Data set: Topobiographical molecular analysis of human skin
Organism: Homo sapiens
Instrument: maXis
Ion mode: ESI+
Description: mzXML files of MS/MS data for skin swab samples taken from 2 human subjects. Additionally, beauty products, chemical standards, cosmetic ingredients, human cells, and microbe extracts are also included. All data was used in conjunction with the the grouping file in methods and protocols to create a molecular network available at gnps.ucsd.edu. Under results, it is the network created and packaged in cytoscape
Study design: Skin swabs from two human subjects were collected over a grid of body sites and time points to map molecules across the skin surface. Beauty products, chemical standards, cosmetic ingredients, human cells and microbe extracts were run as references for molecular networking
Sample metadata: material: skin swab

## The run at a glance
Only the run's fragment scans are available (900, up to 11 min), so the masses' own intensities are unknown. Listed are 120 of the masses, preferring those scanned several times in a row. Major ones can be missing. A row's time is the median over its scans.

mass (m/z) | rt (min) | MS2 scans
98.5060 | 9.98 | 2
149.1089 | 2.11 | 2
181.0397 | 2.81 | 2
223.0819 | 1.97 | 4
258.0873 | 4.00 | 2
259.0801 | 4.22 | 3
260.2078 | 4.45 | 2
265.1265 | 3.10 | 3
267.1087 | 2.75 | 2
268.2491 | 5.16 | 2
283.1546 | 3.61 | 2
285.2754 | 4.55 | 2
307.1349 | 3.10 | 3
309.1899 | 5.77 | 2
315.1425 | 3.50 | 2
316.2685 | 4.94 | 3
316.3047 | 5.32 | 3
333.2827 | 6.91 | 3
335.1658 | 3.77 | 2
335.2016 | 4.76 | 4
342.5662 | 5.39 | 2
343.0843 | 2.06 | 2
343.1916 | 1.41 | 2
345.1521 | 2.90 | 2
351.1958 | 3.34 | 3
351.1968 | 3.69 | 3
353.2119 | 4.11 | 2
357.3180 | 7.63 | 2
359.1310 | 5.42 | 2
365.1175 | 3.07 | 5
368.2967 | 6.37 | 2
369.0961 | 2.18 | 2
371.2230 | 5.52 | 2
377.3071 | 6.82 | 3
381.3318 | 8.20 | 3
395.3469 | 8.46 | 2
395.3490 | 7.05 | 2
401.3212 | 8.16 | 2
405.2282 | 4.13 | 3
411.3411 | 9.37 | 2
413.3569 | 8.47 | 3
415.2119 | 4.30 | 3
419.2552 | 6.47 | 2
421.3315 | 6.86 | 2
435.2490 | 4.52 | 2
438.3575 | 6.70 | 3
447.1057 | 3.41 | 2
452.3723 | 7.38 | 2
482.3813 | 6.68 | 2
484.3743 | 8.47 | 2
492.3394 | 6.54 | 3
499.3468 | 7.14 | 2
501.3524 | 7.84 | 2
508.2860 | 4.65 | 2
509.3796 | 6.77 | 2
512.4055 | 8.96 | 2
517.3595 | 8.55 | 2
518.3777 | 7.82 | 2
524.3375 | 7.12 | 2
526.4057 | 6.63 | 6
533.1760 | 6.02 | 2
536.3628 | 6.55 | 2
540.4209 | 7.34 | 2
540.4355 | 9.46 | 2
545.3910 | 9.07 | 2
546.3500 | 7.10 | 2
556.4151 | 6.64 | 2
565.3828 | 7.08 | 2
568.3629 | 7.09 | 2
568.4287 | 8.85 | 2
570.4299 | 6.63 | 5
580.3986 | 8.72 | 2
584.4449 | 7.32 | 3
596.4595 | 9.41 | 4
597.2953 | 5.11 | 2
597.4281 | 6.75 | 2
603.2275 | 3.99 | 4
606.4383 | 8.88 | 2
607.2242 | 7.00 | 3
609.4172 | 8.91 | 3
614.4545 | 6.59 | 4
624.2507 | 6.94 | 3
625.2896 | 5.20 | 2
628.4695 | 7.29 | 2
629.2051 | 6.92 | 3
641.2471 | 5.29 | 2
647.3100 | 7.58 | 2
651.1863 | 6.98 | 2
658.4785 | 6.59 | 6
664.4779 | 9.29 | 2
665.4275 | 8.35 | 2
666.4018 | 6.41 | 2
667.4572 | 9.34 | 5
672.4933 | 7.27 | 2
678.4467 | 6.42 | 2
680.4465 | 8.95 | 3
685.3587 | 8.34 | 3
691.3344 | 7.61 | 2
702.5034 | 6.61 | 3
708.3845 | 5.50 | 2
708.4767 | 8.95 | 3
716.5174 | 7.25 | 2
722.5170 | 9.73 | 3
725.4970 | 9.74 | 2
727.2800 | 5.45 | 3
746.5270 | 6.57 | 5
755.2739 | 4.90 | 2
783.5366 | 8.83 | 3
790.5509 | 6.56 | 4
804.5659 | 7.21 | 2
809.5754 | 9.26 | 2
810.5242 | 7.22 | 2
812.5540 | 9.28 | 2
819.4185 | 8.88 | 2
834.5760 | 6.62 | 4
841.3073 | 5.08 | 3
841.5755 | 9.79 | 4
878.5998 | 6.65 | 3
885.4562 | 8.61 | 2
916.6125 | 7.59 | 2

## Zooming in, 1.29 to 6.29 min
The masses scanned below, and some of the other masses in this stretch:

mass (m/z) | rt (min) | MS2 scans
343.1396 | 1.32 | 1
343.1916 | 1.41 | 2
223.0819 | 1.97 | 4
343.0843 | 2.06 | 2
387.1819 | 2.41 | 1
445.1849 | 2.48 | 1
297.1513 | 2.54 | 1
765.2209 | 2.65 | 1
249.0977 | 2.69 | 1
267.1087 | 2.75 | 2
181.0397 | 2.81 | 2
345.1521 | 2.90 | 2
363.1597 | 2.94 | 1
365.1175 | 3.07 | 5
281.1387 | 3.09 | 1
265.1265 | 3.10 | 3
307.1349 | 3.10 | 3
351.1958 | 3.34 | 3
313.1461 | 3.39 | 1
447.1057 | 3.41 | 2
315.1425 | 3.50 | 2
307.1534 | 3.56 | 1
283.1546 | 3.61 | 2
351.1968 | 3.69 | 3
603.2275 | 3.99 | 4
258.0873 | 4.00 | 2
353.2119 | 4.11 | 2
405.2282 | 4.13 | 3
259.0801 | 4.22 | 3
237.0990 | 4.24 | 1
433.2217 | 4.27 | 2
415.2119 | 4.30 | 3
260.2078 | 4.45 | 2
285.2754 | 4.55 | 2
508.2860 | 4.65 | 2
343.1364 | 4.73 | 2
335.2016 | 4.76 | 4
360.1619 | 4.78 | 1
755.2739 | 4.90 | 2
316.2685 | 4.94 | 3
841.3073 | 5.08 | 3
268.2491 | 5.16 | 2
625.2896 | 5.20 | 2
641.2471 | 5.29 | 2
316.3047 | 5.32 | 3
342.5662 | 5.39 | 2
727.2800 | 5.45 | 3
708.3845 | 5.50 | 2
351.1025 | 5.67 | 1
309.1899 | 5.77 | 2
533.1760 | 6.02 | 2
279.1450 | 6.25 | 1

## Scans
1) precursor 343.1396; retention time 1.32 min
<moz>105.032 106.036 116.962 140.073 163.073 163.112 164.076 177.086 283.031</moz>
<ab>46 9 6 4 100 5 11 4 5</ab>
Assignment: Best ion formula, uncertain: C16H23O8+. Confidence 0.65.
Structure candidates for C16H22O8 [M+H]+, most likely first: 0.10 O=C(OCCCOC1OC(CO)C(O)C(O)C1O)c1ccccc1 (in silico) | 0.90 something else
Peaks: 105.032 = C7H5O+ | 163.073 = C10H11O2+ | 163.112 = C11H15O+

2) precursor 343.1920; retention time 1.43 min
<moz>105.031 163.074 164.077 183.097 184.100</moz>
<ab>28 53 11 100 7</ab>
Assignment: Best ion formula, uncertain: C21H27O4+. Much of the strong signal is not assigned to this ion.

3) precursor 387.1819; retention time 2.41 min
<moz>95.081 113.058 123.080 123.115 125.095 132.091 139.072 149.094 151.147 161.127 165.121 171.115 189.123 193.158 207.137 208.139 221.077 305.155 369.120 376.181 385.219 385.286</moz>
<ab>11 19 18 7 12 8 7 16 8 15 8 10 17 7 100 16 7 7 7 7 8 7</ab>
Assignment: Best ion formula, uncertain: C22H27O6+. Confidence 0.60.
Peaks: 113.058 = C6H9O2+ | 123.080 = C8H11O+ | 123.115 = C9H15+ | 125.095 = C8H13O+ | 149.094 = C10H13O+ | 151.147 = C11H19+ | 171.115 = C13H15+ | 193.158 = C13H21O+ | 207.137 = C13H19O2+ | 221.077 = C12H13O4+ | 305.155 = C21H21O2+

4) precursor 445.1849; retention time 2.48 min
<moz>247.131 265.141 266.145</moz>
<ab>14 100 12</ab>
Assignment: Best ion formula, uncertain: C22H30NaO8+. A better scan would help confirm this. Confidence 0.55.

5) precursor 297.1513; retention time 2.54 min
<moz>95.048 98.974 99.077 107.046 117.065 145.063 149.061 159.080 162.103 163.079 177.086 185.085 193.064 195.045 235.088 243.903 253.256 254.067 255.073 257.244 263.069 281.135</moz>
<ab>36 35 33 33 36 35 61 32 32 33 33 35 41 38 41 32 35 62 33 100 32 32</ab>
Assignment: Best ion formula, uncertain: C12H25O8+. May be an in-source fragment.

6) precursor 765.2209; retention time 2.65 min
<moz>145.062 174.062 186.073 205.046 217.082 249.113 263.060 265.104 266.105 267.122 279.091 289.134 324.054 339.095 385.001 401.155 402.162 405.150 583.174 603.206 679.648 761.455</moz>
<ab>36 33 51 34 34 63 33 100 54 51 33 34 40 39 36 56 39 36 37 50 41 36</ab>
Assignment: Best ion formula, uncertain: C33H42NaO19+. Confidence 0.58.
Peaks: 249.113 = C14H17O4+ | 263.060 = C6H15O11+ | 267.122 = C14H19O5+ | 339.095 = C21H16NaO3+

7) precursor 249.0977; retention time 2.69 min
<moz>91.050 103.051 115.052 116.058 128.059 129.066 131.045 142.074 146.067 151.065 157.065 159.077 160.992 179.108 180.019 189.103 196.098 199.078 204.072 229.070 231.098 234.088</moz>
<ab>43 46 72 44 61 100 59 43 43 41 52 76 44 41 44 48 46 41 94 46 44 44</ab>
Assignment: Best ion formula, uncertain: C10H17O7+. A better scan would help confirm this.

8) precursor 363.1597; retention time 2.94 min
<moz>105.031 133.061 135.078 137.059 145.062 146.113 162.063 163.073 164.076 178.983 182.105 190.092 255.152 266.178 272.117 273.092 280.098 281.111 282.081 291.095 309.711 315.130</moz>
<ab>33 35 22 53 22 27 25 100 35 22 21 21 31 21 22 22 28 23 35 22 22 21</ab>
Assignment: Best ion formula, uncertain: C20H24FO5+. A better scan would help confirm this. Much of the strong signal is not assigned to this ion.

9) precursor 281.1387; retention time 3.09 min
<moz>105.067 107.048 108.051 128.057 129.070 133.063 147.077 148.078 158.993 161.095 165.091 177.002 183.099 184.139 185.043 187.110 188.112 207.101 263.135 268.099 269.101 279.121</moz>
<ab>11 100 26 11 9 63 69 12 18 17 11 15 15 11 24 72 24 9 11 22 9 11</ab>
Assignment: Best ion formula, uncertain: C15H21O5+. Confidence 0.84.
Peaks: 107.048 = C7H7O+ | 129.070 = C10H9+ | 133.063 = C9H9O+ | 161.095 = C11H13O+ | 165.091 = C10H13O2+ | 183.099 = C10H15O3+ | 185.043 = C8H9O5+ | 187.110 = C13H15O+ | 207.101 = C12H15O3+

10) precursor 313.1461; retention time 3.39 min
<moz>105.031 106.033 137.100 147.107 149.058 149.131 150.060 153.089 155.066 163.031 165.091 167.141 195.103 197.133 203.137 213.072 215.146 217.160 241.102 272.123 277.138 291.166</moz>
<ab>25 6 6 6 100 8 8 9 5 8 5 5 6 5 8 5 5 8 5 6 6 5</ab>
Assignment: Best ion formula, uncertain: C19H21O4+. A better scan would help confirm this. Confidence 0.78.
Peaks: 105.031 = C7H5O+ | 149.058 = C9H9O2+ | 149.131 = C11H17+ | 153.089 = C9H13O2+ | 165.091 = C10H13O2+ | 197.133 = C15H17+ | 241.102 = C19H13+

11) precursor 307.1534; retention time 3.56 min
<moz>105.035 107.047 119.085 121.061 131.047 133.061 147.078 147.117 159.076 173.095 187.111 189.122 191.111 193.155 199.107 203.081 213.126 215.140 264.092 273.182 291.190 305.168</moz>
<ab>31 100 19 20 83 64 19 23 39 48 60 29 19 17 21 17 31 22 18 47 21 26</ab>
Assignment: Best ion formula, uncertain: C17H23O5+. A better scan would help confirm this.

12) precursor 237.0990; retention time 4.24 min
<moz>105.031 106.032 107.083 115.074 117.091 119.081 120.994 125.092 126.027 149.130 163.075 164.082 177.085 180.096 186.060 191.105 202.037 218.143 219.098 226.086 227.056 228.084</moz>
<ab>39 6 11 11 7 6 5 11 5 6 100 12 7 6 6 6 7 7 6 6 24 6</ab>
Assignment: Best ion formula, uncertain: C10H18KN2O2+. This ion alone may not settle the call. Confidence 0.53.
Peaks: 105.031 = C7H5O+ | 115.074 = C6H11O2+ | 117.091 = C6H13O2+ | 119.081 = C4H11N2O2+ | 164.082 = C8H15KN+

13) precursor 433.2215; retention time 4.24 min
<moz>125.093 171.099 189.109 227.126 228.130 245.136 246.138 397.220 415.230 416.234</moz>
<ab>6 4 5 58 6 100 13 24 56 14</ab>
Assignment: Best ion formula, uncertain: C24H33O7+. This spectrum alone may not be enough to confirm it. Confidence 0.64.
Peaks: 171.099 = C9H15O3+ | 189.109 = C9H17O4+ | 227.126 = C12H19O4+ | 245.136 = C12H21O5+

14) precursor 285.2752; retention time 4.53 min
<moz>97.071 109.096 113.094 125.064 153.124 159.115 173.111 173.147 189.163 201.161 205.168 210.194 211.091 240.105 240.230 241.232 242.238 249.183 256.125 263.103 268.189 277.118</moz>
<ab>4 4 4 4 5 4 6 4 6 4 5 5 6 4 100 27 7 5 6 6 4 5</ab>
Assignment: Best ion formula, uncertain: C18H37O2+. A better scan would help confirm this.

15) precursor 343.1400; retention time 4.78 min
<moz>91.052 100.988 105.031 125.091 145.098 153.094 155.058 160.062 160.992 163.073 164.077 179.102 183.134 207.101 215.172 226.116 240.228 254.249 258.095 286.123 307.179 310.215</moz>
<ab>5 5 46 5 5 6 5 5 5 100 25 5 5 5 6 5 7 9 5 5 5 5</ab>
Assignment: Best ion formula, uncertain: C17H19N4O4+. Confidence 0.63.
Peaks: 91.052 = C2H7N2O2+ | 100.988 = C3HO4+ | 155.058 = C10H7N2+ | 207.101 = C12H15O3+

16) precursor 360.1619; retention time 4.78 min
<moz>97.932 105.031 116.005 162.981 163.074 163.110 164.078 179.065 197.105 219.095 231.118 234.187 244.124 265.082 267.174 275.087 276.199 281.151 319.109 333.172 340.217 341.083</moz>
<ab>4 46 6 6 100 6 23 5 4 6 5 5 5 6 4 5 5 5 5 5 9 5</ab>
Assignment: C16H26NO8+; most likely C16H22O8 as [M+NH4]+. No structure assigned. A better scan would help confirm this. Confidence 0.77.
Peaks: 105.031 = C7H5O+ | 163.074 = C10H11O2+ | 163.110 = C11H15O+ | 275.087 = C15H15O5+

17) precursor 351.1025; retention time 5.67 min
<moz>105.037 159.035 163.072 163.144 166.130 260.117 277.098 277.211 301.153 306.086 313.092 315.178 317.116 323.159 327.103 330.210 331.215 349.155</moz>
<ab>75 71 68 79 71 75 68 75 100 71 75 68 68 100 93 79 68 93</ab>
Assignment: Best ion formula, uncertain: C16H16N4NaO4+. This ion alone may not settle the call.

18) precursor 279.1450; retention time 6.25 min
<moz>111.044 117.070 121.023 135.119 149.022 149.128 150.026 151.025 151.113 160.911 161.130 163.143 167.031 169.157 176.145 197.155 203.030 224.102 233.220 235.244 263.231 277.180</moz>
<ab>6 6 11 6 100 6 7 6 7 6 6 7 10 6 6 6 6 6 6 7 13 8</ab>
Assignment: Best ion formula, uncertain: C13H19N4O3+. This spectrum alone may not be enough to confirm it. Confidence 0.54.
Peaks: 111.044 = C6H7O2+ | 117.070 = C9H9+ | 149.022 = C8H5O3+ | 224.102 = C10H14N3O3+

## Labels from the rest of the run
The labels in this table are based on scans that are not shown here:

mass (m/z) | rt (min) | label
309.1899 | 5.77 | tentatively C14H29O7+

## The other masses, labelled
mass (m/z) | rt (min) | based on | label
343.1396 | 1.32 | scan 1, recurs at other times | tentatively C16H23O8+ (perhaps background, or a peak's tail)
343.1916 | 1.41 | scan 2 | tentatively C21H27O4+ (the spectrum may be mixed)
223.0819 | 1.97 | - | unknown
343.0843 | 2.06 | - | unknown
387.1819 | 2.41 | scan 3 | tentatively C22H27O6+
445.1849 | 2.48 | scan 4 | tentatively C22H30NaO8+
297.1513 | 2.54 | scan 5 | tentatively C12H25O8+
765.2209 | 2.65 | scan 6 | tentatively C33H42NaO19+
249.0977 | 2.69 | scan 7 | tentatively C10H17O7+
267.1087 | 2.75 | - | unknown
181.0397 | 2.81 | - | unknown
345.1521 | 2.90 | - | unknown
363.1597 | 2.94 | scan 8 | tentatively C20H24FO5+ (the spectrum may be mixed)
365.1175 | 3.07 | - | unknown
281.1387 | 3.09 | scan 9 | tentatively C15H21O5+
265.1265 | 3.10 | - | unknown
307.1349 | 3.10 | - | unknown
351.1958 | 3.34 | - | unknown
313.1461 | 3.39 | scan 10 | tentatively C19H21O4+
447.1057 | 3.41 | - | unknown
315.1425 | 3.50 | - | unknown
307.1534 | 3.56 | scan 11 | tentatively C17H23O5+
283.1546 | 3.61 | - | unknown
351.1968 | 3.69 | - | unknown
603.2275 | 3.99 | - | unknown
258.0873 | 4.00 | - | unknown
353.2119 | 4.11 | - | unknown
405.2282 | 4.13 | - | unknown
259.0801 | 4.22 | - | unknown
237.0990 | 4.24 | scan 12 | tentatively C10H18KN2O2+
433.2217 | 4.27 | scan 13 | tentatively C24H33O7+
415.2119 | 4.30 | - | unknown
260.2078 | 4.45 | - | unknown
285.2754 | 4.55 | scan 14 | tentatively C18H37O2+
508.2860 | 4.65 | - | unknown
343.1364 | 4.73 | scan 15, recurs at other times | tentatively C17H19N4O4+ (perhaps background, or a peak's tail)
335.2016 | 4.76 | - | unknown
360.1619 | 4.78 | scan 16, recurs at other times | probably C16H22O8 [M+NH4]+ (perhaps background, or a peak's tail)
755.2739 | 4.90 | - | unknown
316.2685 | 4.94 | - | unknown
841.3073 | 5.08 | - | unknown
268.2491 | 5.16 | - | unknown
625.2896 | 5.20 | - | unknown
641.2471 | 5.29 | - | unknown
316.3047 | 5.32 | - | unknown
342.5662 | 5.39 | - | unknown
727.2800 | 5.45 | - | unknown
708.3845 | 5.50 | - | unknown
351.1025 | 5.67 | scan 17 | tentatively C16H16N4NaO4+
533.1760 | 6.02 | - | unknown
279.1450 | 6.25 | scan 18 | tentatively C13H19N4O3+